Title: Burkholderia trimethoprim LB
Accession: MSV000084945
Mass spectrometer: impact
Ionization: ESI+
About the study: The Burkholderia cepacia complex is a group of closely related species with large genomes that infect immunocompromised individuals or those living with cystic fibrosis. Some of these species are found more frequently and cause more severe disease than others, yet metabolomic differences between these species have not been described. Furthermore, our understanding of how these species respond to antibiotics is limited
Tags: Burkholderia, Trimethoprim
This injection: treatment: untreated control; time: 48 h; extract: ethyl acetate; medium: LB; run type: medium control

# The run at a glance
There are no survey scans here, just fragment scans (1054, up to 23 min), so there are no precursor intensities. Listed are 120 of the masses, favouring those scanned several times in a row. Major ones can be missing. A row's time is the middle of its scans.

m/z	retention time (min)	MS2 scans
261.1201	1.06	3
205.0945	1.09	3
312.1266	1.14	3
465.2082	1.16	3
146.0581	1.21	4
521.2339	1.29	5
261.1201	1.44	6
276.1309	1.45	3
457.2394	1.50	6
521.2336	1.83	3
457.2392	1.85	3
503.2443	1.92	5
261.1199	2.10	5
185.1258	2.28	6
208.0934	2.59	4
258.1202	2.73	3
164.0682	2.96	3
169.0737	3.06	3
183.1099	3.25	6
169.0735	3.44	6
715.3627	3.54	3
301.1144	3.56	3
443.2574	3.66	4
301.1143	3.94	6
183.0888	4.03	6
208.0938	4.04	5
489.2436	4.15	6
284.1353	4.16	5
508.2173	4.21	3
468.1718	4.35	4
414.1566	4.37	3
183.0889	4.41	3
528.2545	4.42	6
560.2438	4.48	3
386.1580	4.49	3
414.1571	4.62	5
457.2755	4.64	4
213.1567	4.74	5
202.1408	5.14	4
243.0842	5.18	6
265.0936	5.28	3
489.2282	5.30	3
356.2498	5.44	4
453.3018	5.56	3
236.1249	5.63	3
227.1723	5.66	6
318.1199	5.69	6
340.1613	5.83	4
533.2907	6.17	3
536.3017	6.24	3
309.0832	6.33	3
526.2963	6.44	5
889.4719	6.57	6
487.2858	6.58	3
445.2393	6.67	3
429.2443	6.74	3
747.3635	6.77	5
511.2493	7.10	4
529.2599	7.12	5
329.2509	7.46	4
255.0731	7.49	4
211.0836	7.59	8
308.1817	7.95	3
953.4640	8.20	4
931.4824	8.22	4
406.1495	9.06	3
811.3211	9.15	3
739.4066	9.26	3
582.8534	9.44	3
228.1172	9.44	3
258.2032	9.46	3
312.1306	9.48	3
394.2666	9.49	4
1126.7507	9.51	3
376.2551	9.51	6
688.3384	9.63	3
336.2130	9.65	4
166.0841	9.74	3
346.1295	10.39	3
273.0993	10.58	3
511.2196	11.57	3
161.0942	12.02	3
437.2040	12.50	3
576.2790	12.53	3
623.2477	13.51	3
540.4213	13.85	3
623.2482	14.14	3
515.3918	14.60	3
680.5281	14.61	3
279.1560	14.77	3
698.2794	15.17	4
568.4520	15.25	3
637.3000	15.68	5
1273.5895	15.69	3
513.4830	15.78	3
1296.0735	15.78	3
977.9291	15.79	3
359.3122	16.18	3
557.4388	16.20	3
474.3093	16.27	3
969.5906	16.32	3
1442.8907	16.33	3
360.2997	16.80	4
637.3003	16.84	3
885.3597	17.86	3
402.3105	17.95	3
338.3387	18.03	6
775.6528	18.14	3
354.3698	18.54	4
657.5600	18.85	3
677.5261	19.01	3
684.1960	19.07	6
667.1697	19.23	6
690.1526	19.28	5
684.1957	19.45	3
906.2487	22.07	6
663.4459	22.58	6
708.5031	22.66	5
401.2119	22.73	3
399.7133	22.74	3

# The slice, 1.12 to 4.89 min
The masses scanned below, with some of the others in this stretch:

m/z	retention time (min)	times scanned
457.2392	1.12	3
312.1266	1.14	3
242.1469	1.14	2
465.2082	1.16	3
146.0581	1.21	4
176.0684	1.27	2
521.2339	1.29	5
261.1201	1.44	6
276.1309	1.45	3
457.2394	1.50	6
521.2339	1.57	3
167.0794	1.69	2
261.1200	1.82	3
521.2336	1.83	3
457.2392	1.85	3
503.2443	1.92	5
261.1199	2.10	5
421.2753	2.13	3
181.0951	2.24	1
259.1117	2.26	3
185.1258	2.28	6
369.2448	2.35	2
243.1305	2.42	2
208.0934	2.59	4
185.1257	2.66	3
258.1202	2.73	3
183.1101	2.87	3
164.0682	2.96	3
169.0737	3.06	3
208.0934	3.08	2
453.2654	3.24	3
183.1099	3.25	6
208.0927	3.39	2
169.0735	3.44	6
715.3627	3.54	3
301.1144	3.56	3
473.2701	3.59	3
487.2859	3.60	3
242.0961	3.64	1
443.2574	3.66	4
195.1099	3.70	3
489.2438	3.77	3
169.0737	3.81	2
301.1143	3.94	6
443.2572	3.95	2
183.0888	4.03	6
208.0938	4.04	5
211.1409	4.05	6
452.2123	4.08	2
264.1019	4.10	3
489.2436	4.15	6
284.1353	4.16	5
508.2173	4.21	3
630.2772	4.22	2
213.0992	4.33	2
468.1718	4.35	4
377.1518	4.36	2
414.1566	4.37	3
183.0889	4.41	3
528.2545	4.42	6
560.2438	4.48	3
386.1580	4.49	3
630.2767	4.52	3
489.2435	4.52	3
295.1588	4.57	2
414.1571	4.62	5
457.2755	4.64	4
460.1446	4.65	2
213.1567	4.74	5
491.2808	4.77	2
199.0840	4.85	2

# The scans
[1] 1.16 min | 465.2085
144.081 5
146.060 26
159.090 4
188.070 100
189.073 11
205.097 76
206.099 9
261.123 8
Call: Best ion formula, uncertain: C25H29N4O5+. (p = 0.65).
Peaks: 144.081 = C10H10N+; 146.060 = C9H8NO+; 159.090 = C10H11N2+; 188.070 = C11H10NO2+; 205.097 = C11H13N2O2+; 261.123 = C14H17N2O3+
Ranked candidates for C25H28N4O5 [M+H]+: 0.15 O=C(O)C(Cc1c[nH]c2ccccc12)NC(=O)C(Cc1ccc(O)cc1)NC(=O)C1CCCN1; 0.04 O=C(O)C(Cc1c[nH]c2ccccc12)NC(=O)C(Cc1ccccc1)NC(=O)C1CC(O)CN1 (in silico); 0.81 other

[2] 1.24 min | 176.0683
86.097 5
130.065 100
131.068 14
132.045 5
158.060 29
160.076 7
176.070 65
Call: C10H10NO2+; most likely C10H9NO2 as [M+H]+. No structure assigned. (p = 0.80).
Peaks: 130.065 = C9H8N+ loss of CH2O2; 132.045 = C8H6NO+ loss of C2H4O; 158.060 = C10H8NO+ loss of H2O; 176.070 = C10H10NO2+ precursor
Ranked candidates for C10H9NO2 [M+H]+: 0.32 Indole-3-acetic acid, O=C(O)Cc1c[nH]c2ccccc12; 0.12 Indole-2-acetic acid, O=C(O)Cc1cc2ccccc2[nH]1; 0.56 other

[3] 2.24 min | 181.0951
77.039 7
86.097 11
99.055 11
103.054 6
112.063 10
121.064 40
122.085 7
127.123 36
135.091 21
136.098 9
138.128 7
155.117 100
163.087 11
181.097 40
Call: Best ion formula, uncertain: C9H13N2O2+.

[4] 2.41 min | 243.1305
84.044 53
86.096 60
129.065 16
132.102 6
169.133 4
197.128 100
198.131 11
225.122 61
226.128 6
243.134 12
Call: Fragments with one fitting formula: 86.096 C5H12N+. No formula scored well. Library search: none.

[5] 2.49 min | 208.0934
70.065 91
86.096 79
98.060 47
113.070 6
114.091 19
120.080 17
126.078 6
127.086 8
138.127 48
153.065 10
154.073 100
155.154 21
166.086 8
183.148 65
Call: Fragments with one fitting formula: 86.096 C5H12N+, 70.065 C4H8N+. No formula scored well. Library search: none.

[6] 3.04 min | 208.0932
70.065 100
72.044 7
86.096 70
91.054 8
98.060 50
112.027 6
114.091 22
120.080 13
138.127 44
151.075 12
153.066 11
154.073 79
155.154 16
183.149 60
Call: Fragments with one fitting formula: 86.096 C5H12N+, 72.044 C3H6NO+, 70.065 C4H8N+. No formula scored well. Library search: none.

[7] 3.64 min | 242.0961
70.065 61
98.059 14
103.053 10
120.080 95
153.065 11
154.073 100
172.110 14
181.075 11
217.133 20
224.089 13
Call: Candidate ion formulas, none certain: C10H16N3O2S+ 0.74. If right, neutral C10H15N3O2S, [M+H]+. Under C10H16N3O2S+: peaks explained: 153.065 C7H9N2O2+, 120.080 C8H10N+, 103.053 C8H7+, 98.059 C5H8NO+, 70.065 C4H8N+. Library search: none.

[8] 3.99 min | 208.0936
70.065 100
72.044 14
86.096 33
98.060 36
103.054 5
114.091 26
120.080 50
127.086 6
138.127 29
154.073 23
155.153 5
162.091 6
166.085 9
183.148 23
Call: Fragments with one fitting formula: 86.096 C5H12N+, 72.044 C3H6NO+, 70.065 C4H8N+. Candidate ion formulas, none certain: C9H13F3NO+ 0.12. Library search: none.

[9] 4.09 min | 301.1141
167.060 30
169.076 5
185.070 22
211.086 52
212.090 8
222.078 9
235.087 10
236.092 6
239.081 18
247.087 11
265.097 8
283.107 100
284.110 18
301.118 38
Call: Reads as calcium adduct ion (CaC7H23N3O7+). (p = 0.72)

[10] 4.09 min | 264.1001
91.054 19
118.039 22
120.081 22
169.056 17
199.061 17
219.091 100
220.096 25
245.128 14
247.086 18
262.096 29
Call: Fragments with one fitting formula: 120.081 C8H10N+, 91.054 C7H7+. No formula scored well. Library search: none.

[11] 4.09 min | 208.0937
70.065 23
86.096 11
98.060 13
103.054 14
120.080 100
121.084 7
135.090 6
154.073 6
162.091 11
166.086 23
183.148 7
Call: Fragments with one fitting formula: 86.096 C5H12N+, 70.065 C4H8N+. No formula scored well. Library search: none.

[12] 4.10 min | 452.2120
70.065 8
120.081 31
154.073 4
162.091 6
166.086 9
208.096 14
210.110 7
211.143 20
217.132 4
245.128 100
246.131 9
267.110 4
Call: Fragments with one fitting formula: 120.081 C8H10N+, 70.065 C4H8N+. No formula scored well. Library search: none.

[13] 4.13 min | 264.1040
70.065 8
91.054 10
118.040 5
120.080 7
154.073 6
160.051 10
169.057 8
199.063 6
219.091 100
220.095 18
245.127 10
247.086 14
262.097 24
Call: Fragments with one fitting formula: 91.054 C7H7+, 70.065 C4H8N+. No formula scored well. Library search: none.

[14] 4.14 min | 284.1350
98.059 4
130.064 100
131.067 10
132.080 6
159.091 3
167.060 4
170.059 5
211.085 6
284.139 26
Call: No formula scored well. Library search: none.

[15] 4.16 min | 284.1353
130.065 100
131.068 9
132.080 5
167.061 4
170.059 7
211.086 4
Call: No formula scored well. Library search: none.

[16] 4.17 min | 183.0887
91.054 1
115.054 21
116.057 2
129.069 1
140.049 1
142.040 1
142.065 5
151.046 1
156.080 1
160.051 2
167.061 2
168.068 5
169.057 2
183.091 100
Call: C12H11N2+; most likely C12H10N2 as [M+H]+. No structure assigned. (p = 0.89).
Peaks: 115.054 = C9H7+ loss of C3H4N2; 129.069 = C10H9+ loss of C2H2N2; 142.065 = C10H8N+ loss of C2H3N; 156.080 = C11H10N+ loss of HCN; 167.061 = C11H7N2+ loss of CH4; 183.091 = C12H11N2+ precursor
Ranked candidates for C12H10N2 [M+H]+: 0.11 Harman, Cc1nccc2c1[nH]c1ccccc12; 0.89 other

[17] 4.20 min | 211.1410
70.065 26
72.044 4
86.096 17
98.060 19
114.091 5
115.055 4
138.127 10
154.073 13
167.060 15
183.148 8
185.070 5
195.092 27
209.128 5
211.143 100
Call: Fragments with one fitting formula: 86.096 C5H12N+, 72.044 C3H6NO+, 70.065 C4H8N+. No formula scored well. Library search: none.

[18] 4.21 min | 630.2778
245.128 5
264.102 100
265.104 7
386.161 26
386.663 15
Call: Best ion formula, uncertain: C25H45N5NaO10S+. Another ion of the same compound would help confirm this. (p = 0.50)

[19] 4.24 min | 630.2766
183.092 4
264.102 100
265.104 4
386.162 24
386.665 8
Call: Best ion formula, uncertain: C25H45N5NaO10S+. Another ion of the same compound would help confirm this. (p = 0.57)

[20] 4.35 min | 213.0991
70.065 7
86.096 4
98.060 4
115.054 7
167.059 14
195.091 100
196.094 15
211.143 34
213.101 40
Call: Fragments with one fitting formula: 115.054 C9H7+, 70.065 C4H8N+. No formula scored well. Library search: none.

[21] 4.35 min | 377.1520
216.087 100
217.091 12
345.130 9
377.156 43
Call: C16H21N6O5+; most likely C16H20N6O5 as [M+H]+. No structure assigned. (p = 0.75).
Peaks: 345.130 = C15H17N6O4+ loss of CH4O; 377.156 = C16H21N6O5+ precursor
Ranked candidates for C16H20N6O5 [M+H]+: 0.48 COC(=O)NC(CCc1c(C)nc2n(C)c3nc[nH]c3c(=O)n12)C(=O)OC; 0.52 other

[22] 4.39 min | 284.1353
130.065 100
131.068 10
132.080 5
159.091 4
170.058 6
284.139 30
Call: Candidate ion formulas, none certain: C14H19N3NaO2+ 0.09. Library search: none.

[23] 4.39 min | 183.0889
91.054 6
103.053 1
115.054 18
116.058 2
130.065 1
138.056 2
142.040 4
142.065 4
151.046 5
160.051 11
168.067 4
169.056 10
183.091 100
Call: Fragments with one fitting formula: 130.065 C9H8N+, 91.054 C7H7+. No formula scored well. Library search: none.

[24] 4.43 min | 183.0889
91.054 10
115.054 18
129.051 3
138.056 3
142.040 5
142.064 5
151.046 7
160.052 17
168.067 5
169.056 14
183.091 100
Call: Fragments with one fitting formula: 115.054 C9H7+, 91.054 C7H7+. No formula scored well. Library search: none.

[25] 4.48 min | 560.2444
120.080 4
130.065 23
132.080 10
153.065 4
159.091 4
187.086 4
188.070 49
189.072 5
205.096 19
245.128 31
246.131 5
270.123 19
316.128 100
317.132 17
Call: C30H34N5O6+; most likely C30H33N5O6 as [M+H]+. No structure assigned. (p = 0.95). Likely class: Carboxylic acids and derivatives.
Peaks: 130.065 = C9H8N+; 132.080 = C9H10N+; 159.091 = C10H11N2+; 188.070 = C11H10NO2+; 205.096 = C11H13N2O2+; 245.128 = C14H17N2O2+; 270.123 = C15H16N3O2+; 316.128 = C16H18N3O4+

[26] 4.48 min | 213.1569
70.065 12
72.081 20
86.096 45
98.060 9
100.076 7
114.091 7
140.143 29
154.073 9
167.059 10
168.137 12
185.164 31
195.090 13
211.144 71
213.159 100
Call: Composition C11H21N2O2+; not identified further. (p = 0.92). Likely class: Carboxylic acids and derivatives.
Peaks: 70.065 = C4H8N+; 72.081 = C4H10N+; 86.096 = C5H12N+; 98.060 = C5H8NO+; 100.076 = C5H10NO+; 114.091 = C6H12NO+ loss of C5H9NO; 140.143 = C9H18N+ loss of C2H3NO2; 168.137 = C10H18NO+ loss of CH3NO; 185.164 = C10H21N2O+ loss of CO; 213.159 = C11H21N2O2+ precursor

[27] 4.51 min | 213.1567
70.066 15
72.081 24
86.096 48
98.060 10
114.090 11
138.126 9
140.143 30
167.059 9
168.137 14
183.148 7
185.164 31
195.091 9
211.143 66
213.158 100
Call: Composition C11H21N2O2+; not identified further. (p = 0.92). Likely class: Carboxylic acids and derivatives.
Peaks: 70.066 = C4H8N+; 72.081 = C4H10N+; 86.096 = C5H12N+; 98.060 = C5H8NO+; 114.090 = C6H12NO+ loss of C5H9NO; 138.126 = C9H16N+ loss of C2H5NO2; 140.143 = C9H18N+ loss of C2H3NO2; 168.137 = C10H18NO+ loss of CH3NO; 183.148 = C10H19N2O+ loss of CH2O; 185.164 = C10H21N2O+ loss of CO; 213.158 = C11H21N2O2+ precursor

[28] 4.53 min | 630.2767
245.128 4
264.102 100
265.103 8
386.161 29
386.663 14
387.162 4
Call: Best ion formula, uncertain: C25H45N5NaO10S+. Another ion of the same compound would help confirm this. (p = 0.50)

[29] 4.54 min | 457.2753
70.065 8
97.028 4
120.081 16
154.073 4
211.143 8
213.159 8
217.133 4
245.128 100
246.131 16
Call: Fragments with one fitting formula: 120.081 C8H10N+, 70.065 C4H8N+. No formula scored well. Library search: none.

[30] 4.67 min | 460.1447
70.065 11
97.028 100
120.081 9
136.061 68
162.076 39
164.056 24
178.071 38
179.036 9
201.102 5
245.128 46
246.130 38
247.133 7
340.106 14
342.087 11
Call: Fragments with one fitting formula: 120.081 C8H10N+, 70.065 C4H8N+. No formula scored well. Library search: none.

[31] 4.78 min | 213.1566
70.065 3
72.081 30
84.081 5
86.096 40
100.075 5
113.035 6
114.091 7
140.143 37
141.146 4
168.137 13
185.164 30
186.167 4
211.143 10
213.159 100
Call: Composition C11H21N2O2+; not identified further. (p = 0.92).
Peaks: 70.065 = C4H8N+; 72.081 = C4H10N+; 84.081 = C5H10N+; 86.096 = C5H12N+; 100.075 = C5H10NO+; 113.035 = C4H5N2O2+; 114.091 = C6H12NO+ loss of C5H9NO; 140.143 = C9H18N+ loss of C2H3NO2; 168.137 = C10H18NO+ loss of CH3NO; 185.164 = C10H21N2O+ loss of CO; 213.159 = C11H21N2O2+ precursor

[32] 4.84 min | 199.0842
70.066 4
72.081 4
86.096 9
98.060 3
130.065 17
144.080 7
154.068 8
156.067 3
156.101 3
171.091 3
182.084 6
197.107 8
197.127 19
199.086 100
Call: Best ion formula, uncertain: C12H11N2O+.

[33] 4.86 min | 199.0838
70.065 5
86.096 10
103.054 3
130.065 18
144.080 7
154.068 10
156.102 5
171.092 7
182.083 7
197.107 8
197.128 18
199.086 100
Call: Best ion formula, uncertain: C12H11N2O+.

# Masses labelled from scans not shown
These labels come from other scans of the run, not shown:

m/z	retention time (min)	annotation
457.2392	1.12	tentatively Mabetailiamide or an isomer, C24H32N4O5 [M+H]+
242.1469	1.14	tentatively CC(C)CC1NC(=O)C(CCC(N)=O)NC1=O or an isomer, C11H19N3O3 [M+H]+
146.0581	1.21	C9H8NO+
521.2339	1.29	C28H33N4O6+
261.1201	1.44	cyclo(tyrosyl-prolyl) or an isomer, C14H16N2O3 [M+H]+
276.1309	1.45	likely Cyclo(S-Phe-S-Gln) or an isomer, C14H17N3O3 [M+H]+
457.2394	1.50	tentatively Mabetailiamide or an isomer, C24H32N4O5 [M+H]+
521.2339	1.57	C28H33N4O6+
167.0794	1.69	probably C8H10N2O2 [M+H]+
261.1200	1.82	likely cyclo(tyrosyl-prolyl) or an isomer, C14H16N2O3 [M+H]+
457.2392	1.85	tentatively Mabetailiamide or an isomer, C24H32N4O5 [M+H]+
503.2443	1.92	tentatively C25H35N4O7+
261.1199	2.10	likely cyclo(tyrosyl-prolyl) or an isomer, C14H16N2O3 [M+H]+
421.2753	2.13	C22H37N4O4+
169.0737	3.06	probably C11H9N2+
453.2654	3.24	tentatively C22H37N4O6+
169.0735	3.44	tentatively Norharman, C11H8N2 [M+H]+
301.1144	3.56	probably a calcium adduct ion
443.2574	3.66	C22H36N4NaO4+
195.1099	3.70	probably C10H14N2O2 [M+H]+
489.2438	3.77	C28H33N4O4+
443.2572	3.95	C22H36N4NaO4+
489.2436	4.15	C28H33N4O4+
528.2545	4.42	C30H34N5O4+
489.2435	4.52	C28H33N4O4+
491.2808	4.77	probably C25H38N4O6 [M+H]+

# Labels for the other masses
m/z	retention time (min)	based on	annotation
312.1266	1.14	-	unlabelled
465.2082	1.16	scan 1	tentatively C25H29N4O5+
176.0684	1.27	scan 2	probably C10H9NO2 [M+H]+
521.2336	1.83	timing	probably [2M+H]+ of the molecule that gives 261.1200 (likely cyclo(tyrosyl-prolyl) or an isomer)
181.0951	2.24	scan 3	tentatively C9H13N2O2+
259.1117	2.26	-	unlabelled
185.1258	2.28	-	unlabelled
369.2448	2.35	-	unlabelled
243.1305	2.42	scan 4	unlabelled
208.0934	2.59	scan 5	unlabelled
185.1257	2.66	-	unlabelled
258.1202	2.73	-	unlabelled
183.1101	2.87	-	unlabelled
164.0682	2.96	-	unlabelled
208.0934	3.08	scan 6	unlabelled
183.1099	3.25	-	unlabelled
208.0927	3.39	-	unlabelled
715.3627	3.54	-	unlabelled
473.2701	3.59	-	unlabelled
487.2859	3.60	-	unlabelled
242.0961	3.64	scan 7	unlabelled
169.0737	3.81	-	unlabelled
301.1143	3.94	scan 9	probably a calcium adduct ion
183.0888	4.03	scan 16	probably C12H10N2 [M+H]+
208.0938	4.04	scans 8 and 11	unlabelled
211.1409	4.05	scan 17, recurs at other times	unlabelled (perhaps background, or a peak's tail)
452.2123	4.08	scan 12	unlabelled
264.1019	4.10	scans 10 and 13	unlabelled
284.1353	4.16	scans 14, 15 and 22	unlabelled
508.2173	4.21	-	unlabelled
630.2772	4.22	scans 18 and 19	tentatively C25H45N5NaO10S+
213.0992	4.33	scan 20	unlabelled
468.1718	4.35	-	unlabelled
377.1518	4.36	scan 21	probably C16H20N6O5 [M+H]+
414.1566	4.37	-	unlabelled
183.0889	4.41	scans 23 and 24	unlabelled
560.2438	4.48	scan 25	probably C30H33N5O6 [M+H]+
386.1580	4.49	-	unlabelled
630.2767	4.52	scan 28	tentatively C25H45N5NaO10S+
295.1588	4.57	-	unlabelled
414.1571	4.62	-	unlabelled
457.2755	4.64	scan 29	unlabelled
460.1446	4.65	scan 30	unlabelled
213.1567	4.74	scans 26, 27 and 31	C11H21N2O2+
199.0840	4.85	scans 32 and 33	tentatively C12H11N2O+

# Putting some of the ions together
- At 1.82 min, 2 masses probably come from one molecule, likely cyclo(tyrosyl-prolyl) or an isomer (C14H16N2O3): 261.1200 [M+H]+ and 521.2336 [2M+H]+.